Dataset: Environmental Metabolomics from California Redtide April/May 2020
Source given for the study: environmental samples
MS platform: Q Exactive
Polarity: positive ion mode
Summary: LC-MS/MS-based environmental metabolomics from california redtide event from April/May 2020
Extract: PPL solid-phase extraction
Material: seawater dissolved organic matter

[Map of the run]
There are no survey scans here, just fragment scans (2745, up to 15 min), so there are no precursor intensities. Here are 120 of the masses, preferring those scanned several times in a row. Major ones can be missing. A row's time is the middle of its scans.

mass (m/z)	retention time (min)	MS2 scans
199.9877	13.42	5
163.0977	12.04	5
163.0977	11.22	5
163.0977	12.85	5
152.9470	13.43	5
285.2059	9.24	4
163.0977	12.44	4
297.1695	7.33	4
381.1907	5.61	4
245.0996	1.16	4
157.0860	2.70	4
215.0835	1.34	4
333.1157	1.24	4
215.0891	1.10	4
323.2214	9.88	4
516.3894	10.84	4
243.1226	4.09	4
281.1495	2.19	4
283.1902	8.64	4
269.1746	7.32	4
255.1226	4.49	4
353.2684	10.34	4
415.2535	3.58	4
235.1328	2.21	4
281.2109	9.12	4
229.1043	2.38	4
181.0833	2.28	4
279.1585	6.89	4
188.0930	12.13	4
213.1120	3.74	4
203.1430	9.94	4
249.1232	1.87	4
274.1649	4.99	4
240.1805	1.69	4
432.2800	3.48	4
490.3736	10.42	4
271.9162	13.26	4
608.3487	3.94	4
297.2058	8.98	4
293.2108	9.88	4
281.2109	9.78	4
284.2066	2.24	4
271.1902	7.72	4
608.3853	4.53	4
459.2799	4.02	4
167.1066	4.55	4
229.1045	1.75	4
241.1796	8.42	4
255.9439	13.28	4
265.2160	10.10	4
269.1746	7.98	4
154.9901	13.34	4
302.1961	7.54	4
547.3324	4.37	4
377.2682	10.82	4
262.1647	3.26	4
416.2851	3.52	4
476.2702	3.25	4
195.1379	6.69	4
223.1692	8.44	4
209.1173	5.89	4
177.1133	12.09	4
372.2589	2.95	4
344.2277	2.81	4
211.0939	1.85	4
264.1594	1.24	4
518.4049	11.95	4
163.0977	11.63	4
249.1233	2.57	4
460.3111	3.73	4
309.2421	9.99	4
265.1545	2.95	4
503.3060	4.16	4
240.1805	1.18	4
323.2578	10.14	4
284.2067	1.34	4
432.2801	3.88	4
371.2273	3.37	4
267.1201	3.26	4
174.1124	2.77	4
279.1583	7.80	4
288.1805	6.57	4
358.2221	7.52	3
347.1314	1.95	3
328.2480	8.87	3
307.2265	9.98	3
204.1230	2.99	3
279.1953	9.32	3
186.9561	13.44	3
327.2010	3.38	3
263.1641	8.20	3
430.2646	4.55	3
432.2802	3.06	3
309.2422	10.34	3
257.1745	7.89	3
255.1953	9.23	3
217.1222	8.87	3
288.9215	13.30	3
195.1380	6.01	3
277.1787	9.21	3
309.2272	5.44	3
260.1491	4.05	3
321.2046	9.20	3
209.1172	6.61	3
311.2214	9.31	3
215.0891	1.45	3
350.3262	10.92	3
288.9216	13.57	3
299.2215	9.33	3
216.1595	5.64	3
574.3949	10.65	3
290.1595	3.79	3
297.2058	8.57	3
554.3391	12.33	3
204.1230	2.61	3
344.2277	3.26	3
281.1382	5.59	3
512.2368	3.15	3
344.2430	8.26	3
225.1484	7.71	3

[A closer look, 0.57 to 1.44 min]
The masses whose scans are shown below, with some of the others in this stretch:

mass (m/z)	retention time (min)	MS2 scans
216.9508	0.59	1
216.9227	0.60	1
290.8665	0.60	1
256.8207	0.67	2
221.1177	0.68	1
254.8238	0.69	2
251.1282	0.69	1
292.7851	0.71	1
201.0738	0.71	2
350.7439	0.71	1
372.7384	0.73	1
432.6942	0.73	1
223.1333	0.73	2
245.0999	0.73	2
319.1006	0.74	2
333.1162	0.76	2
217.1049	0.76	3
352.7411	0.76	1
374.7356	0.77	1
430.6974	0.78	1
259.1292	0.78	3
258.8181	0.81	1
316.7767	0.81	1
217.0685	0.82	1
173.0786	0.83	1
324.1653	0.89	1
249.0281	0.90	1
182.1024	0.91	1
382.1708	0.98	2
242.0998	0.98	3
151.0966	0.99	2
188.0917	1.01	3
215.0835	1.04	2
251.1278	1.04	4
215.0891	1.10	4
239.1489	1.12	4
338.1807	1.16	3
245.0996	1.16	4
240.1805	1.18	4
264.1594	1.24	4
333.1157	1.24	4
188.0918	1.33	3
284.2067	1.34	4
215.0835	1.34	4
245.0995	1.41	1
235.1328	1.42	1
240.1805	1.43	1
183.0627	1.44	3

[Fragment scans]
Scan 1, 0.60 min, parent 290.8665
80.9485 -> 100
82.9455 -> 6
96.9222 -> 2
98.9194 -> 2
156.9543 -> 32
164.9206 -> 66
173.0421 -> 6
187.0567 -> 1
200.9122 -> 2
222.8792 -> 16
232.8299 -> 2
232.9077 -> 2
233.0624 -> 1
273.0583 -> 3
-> Reads as inorganic or metal-containing ion. Estimated probability 0.80.

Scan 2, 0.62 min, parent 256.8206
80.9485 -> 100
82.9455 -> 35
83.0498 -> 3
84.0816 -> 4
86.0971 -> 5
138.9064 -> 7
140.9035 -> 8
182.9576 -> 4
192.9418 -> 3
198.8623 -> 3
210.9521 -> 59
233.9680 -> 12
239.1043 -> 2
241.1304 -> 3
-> Reads as inorganic or metal-containing ion. Estimated probability 0.80.

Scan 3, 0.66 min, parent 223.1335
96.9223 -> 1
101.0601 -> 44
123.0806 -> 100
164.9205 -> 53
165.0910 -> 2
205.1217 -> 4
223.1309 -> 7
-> C13H19O3+; most likely C13H18O3 as [M+H]+. No structure assigned. Estimated probability 0.89.
Peak assignments: 223.1309 precursor | 101.0601 C5H9O2+

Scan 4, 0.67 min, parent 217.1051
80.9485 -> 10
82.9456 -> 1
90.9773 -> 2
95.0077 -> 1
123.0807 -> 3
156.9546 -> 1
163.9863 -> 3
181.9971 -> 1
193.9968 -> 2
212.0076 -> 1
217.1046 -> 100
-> Reads as inorganic or metal-containing ion. This scan alone may not settle the call. Estimated probability 0.78.

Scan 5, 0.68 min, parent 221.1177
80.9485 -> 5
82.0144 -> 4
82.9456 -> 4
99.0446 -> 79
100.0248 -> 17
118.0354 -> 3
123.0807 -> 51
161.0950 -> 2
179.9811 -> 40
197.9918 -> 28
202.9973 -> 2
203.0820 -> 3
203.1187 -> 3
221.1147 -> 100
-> Fragments with one fitting formula: 99.0446 C5H7O2+.

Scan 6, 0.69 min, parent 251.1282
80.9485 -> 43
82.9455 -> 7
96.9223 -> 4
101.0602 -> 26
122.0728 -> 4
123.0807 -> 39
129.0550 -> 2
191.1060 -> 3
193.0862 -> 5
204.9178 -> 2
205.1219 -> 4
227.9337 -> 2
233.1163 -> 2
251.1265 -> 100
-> Fragments with one fitting formula: 129.0550 C6H9O3+, 101.0602 C5H9O2+.

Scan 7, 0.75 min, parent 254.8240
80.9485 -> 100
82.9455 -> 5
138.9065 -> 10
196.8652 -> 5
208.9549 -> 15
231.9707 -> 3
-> Reads as inorganic or metal-containing ion. Estimated probability 0.80.

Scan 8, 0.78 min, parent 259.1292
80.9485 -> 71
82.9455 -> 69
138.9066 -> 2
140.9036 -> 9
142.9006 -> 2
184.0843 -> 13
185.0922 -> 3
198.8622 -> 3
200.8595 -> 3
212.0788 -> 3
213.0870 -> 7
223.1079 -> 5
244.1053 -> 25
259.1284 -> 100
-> C11H19N2O5+; most likely C11H18N2O5 as [M+H]+. No structure assigned.

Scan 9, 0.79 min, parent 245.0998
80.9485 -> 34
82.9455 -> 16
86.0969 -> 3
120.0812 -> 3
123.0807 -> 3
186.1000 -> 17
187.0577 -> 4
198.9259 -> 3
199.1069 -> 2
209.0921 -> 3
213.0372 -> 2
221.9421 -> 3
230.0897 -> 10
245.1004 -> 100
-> Fragments with one fitting formula: 120.0812 C8H10N+, 86.0969 C5H12N+.

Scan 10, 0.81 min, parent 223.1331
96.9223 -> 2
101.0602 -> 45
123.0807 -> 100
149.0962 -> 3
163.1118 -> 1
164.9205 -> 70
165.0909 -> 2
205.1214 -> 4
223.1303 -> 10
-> C13H19O3+; most likely C13H18O3 as [M+H]+. No structure assigned. Estimated probability 0.89.
Peak assignments: 101.0602 C5H9O2+

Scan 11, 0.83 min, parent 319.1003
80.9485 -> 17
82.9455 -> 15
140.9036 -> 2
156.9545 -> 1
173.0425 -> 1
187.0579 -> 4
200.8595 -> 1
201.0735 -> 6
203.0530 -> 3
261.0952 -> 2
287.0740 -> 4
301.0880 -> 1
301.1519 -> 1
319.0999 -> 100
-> Neutral losses: CH4O to 287.0740, C5H8O4 to 187.0579.

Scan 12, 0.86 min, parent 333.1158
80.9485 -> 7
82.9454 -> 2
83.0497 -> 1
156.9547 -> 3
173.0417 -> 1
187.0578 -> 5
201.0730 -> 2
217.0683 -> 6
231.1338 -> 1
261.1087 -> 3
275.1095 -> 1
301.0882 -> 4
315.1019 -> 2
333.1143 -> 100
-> Neutral losses: C6H10O4 to 187.0578. Fragments with one fitting formula: 83.0497 C5H7O+.

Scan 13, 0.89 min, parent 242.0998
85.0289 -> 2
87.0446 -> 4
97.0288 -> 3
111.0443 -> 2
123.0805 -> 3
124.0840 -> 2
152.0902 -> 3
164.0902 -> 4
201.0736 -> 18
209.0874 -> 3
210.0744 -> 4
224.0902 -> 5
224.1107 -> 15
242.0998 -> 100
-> Best ion formula, uncertain: C9H17NNaO5+. Estimated probability 0.65.
Peak assignments: 242.0998 precursor | 224.0902 C9H15NNaO4+ (H2O lost) | 210.0744 C8H13NNaO4+ (CH4O lost) | 201.0736 C7H14NaO5+ (C2H3N lost) | 111.0443 C6H7O2+ | 97.0288 C5H5O2+ | 87.0446 C4H7O2+ | 85.0289 C4H5O2+

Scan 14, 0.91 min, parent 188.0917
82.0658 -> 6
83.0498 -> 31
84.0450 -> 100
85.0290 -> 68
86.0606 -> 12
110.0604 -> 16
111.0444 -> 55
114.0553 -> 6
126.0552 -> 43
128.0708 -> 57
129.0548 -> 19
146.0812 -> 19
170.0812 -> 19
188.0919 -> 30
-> Composition C8H14NO4+; not identified further. Estimated probability 1.00. Class: Organooxygen compounds.
Peak assignments: 188.0919 precursor | 170.0812 C8H12NO3+ (H2O lost) | 146.0812 C6H12NO3+ (C2H2O lost) | 129.0548 C6H9O3+ (C2H5NO lost) | 128.0708 C6H10NO2+ (C2H4O2 lost) | 126.0552 C6H8NO2+ (C2H6O2 lost) | 114.0553 C5H8NO2+ (C3H6O2 lost) | 111.0444 C6H7O2+ (C2H7NO2 lost) | 110.0604 C6H8NO+ (C2H6O3 lost) | 86.0606 C4H8NO+ | 85.0290 C4H5O2+ | 84.0450 C4H6NO+ | 83.0498 C5H7O+ | 82.0658 C5H8N+

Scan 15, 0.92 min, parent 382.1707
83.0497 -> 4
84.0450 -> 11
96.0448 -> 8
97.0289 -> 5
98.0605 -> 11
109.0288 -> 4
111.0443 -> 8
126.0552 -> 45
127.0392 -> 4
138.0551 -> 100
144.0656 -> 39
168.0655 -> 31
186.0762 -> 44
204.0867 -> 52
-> C15H28NO10+; most likely C15H27NO10 as [M+H]+. No structure assigned. Estimated probability 0.99. Class: Organooxygen compounds.
Peak assignments: 204.0867 C8H14NO5+ | 186.0762 C8H12NO4+ | 168.0655 C8H10NO3+ | 144.0656 C6H10NO3+ | 138.0551 C7H8NO2+ | 126.0552 C6H8NO2+ | 111.0443 C6H7O2+ | 98.0605 C5H8NO+ | 97.0289 C5H5O2+ | 96.0448 C5H6NO+ | 84.0450 C4H6NO+ | 83.0497 C5H7O+

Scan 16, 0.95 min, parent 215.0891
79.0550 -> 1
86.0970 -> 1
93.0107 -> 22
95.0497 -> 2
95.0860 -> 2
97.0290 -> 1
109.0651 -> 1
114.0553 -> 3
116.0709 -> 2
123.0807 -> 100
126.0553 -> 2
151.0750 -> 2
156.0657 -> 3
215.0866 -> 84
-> Ranked ion formulas (unconfirmed): C8H16NaO5+ 0.08.

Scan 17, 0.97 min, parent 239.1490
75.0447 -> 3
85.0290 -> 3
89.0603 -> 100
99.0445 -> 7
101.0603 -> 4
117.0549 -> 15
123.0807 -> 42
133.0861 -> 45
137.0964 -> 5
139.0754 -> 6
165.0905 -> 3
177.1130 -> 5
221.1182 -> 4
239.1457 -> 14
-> Tentatively pentaethylene glycol, OCCOCCOCCOCCOCCO (C10H22O6, [M+H]+). Estimated probability 0.60.
Ranked candidates for C10H22O6 [M+H]+: pentaethylene glycol, OCCOCCOCCOCCOCCO 60% | something else 40%
Peak assignments: 177.1130 C8H17O4+ (C2H6O2 lost) | 139.0754 C8H11O2+ | 117.0549 C5H9O3+ | 99.0445 C5H7O2+ | 89.0603 C4H9O2+

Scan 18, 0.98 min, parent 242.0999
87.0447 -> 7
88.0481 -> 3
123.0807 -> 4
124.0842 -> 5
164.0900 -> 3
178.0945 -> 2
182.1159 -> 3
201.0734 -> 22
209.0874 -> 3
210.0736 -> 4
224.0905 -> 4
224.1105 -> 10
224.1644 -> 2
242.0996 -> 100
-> Best ion formula, uncertain: C9H17NNaO5+. Estimated probability 0.65.
Peak assignments: 242.0996 precursor | 224.0905 C9H15NNaO4+ (H2O lost) | 210.0736 C8H13NNaO4+ (CH4O lost) | 201.0734 C7H14NaO5+ (C2H3N lost) | 87.0447 C4H7O2+

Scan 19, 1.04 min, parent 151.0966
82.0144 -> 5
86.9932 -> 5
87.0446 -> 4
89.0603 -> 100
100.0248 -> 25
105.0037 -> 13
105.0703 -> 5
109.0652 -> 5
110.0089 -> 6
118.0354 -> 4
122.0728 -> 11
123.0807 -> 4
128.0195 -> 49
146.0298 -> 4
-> Likely Triethylene glycol, OCCOCCOCCO (C6H14O4, [M+H]+). Estimated probability 0.80. Class: Organooxygen compounds.
Ranked candidates for C6H14O4 [M+H]+: Triethylene glycol, OCCOCCOCCO 80% | something else 20%
Peak assignments: 89.0603 C4H9O2+ (C2H6O2 lost) | 87.0446 C4H7O2+

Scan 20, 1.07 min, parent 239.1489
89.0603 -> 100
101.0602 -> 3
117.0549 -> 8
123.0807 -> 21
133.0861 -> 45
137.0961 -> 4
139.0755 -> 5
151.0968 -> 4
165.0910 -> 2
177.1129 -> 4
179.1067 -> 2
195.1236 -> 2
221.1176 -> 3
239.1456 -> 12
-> Tentatively pentaethylene glycol, OCCOCCOCCOCCOCCO (C10H22O6, [M+H]+). Estimated probability 0.60.
Ranked candidates for C10H22O6 [M+H]+: pentaethylene glycol, OCCOCCOCCOCCOCCO 60% | something else 40%
Peak assignments: 139.0755 C8H11O2+ | 117.0549 C5H9O3+ | 89.0603 C4H9O2+

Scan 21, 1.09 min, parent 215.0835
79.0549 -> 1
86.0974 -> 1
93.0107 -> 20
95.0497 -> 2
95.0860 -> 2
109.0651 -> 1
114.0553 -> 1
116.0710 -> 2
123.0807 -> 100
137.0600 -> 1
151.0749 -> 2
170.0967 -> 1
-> Ranked ion formulas (unconfirmed): C11H16ClO2+ 0.18.

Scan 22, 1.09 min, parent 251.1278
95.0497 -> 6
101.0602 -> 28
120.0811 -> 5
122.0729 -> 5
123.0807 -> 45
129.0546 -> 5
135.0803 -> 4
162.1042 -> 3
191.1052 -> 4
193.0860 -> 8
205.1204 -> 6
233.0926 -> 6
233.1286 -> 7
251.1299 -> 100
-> Ranked ion formulas (unconfirmed): C14H19O4+ 0.86. If right, neutral C14H18O4, [M+H]+. Assuming C14H19O4+: assigned ions: 193.0860 C11H13O3+, 129.0546 C6H9O3+, 101.0602 C5H9O2+, 95.0497 C6H7O+.

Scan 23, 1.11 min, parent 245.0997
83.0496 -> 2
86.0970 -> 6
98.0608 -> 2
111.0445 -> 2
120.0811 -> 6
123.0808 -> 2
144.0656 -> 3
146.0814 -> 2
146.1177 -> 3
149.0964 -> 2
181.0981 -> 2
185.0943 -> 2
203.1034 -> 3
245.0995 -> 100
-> Fragments with one fitting formula: 120.0811 C8H10N+, 98.0608 C5H8NO+, 86.0970 C5H12N+, 83.0496 C5H7O+. Possible markers: 120.0811 (phenylalanine immonium), 86.0970 (leucine or isoleucine immonium).

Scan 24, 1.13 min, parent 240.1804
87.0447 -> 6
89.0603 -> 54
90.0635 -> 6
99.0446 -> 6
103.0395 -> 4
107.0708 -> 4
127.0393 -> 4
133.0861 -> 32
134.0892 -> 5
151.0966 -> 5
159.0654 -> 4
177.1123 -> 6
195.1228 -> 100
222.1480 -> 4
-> C10H26NO5+; most likely C10H22O5 as [M+NH4]+. No structure assigned. Estimated probability 0.92. Class: Organooxygen compounds.
Ranked candidates for C10H22O5 [M+NH4]+: 3,6,9,12-Tetraoxatetradecan-1-ol, CCOCCOCCOCCOCCO 43% | something else 57%
Peak assignments: 195.1228 C8H19O5+ (C2H7N lost) | 177.1123 C8H17O4+ | 151.0966 C6H15O4+ (C4H11NO lost) | 99.0446 C5H7O2+ | 89.0603 C4H9O2+ | 87.0447 C4H7O2+

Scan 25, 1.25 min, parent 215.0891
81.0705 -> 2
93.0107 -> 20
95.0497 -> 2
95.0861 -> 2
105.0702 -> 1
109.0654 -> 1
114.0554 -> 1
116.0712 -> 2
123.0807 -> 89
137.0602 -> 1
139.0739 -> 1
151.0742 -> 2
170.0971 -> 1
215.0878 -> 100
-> Ranked ion formulas (unconfirmed): C8H16NaO5+ 0.12.

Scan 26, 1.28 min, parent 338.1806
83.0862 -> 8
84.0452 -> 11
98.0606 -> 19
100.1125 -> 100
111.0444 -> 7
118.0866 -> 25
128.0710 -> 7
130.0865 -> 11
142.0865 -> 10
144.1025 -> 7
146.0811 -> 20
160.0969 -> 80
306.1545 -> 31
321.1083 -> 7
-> C14H28NO8+; most likely C14H27NO8 as [M+H]+. No structure assigned. Estimated probability 0.93. Class: Organooxygen compounds.
Peak assignments: 160.0969 C7H14NO3+ | 146.0811 C6H12NO3+ | 144.1025 C7H14NO2+ | 142.0865 C7H12NO2+ | 130.0865 C6H12NO2+ | 128.0710 C6H10NO2+ | 118.0866 C5H12NO2+ | 111.0444 C6H7O2+ | 100.1125 C6H14N+ | 98.0606 C5H8NO+ | 84.0452 C4H6NO+ | 83.0862 C6H11+

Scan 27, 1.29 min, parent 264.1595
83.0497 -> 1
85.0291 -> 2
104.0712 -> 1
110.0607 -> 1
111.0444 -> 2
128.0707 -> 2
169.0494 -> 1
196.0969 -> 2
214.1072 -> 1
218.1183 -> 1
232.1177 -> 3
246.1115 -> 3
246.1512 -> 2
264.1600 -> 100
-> Best ion formula, uncertain: C15H22NO3+. Estimated probability 0.69.
Peak assignments: 264.1600 precursor | 218.1183 C13H16NO2+ (C2H6O lost) | 196.0969 C10H14NO3+ (C5H8 lost) | 128.0707 C6H10NO2+ | 111.0444 C6H7O2+ | 110.0607 C6H8NO+ | 104.0712 C4H10NO2+ | 85.0291 C4H5O2+ | 83.0497 C5H7O+

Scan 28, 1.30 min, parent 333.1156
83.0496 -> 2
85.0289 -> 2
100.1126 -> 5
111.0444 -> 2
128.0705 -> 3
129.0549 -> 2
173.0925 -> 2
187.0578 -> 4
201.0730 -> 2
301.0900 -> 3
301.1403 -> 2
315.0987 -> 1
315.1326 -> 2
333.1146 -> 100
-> Neutral losses: CH4O to 301.0900, C5H8O4 to 201.0730, C6H10O4 to 187.0578. Fragments with one fitting formula: 173.0925 C7H13N2O3+, 129.0549 C6H9O3+, 128.0705 C6H10NO2+, 111.0444 C6H7O2+, 100.1126 C6H14N+, 85.0289 C4H5O2+, 83.0496 C5H7O+.

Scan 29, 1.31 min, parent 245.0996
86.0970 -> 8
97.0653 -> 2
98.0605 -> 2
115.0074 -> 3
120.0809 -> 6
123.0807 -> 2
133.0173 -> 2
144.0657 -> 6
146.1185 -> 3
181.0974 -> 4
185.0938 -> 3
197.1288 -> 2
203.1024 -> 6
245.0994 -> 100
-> Fragments with one fitting formula: 120.0809 C8H10N+, 98.0605 C5H8NO+, 86.0970 C5H12N+. Possible markers: 120.0809 (phenylalanine immonium), 86.0970 (leucine or isoleucine immonium).

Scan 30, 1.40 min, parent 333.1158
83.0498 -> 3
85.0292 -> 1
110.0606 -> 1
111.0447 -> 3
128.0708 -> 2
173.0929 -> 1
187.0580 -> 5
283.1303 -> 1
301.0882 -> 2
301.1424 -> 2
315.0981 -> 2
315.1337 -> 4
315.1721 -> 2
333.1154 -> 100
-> Best ion formula, uncertain: C12H22NaO9+. This scan alone may not settle the call.

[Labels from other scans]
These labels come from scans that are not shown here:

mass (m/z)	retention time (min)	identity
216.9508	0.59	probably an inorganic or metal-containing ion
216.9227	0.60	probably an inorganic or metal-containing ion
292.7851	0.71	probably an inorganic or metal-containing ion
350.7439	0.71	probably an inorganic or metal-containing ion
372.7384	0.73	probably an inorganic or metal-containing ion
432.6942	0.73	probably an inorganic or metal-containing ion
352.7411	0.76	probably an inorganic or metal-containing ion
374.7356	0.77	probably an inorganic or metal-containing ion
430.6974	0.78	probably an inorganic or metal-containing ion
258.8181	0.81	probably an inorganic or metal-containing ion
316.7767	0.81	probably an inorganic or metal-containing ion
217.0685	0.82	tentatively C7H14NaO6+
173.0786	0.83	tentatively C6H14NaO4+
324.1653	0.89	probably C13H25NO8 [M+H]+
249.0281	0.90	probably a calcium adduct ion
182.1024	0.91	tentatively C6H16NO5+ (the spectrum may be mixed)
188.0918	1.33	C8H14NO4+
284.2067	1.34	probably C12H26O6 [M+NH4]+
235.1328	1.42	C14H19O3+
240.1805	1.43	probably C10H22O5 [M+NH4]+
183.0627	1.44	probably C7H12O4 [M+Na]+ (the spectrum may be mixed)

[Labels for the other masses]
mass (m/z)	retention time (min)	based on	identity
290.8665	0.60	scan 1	probably an inorganic or metal-containing ion
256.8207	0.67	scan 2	probably an inorganic or metal-containing ion
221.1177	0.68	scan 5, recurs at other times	not assigned (perhaps background, or a peak's tail)
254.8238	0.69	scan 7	probably an inorganic or metal-containing ion
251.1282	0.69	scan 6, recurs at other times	not assigned (perhaps background, or a peak's tail)
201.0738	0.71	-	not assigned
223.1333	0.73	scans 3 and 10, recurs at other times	probably C13H18O3 [M+H]+ (perhaps background, or a peak's tail)
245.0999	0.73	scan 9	not assigned
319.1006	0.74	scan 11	not assigned
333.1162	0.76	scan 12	not assigned
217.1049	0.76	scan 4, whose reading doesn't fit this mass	not assigned
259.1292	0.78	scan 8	probably C11H18N2O5 [M+H]+
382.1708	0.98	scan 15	probably C15H27NO10 [M+H]+
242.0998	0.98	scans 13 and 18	tentatively C9H17NNaO5+
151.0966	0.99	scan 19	likely Triethylene glycol, C6H14O4 [M+H]+, usually a lab contaminant
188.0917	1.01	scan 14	C8H14NO4+
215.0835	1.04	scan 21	not assigned
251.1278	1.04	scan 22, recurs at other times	not assigned (perhaps background, or a peak's tail)
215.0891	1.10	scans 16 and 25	not assigned
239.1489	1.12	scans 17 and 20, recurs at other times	tentatively pentaethylene glycol, C10H22O6 [M+H]+, usually a lab contaminant (perhaps background, or a peak's tail)
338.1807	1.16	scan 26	probably C14H27NO8 [M+H]+
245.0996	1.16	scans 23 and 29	not assigned
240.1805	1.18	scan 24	probably C10H22O5 [M+NH4]+
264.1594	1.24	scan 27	tentatively C15H22NO3+
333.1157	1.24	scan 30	tentatively C12H22NaO9+
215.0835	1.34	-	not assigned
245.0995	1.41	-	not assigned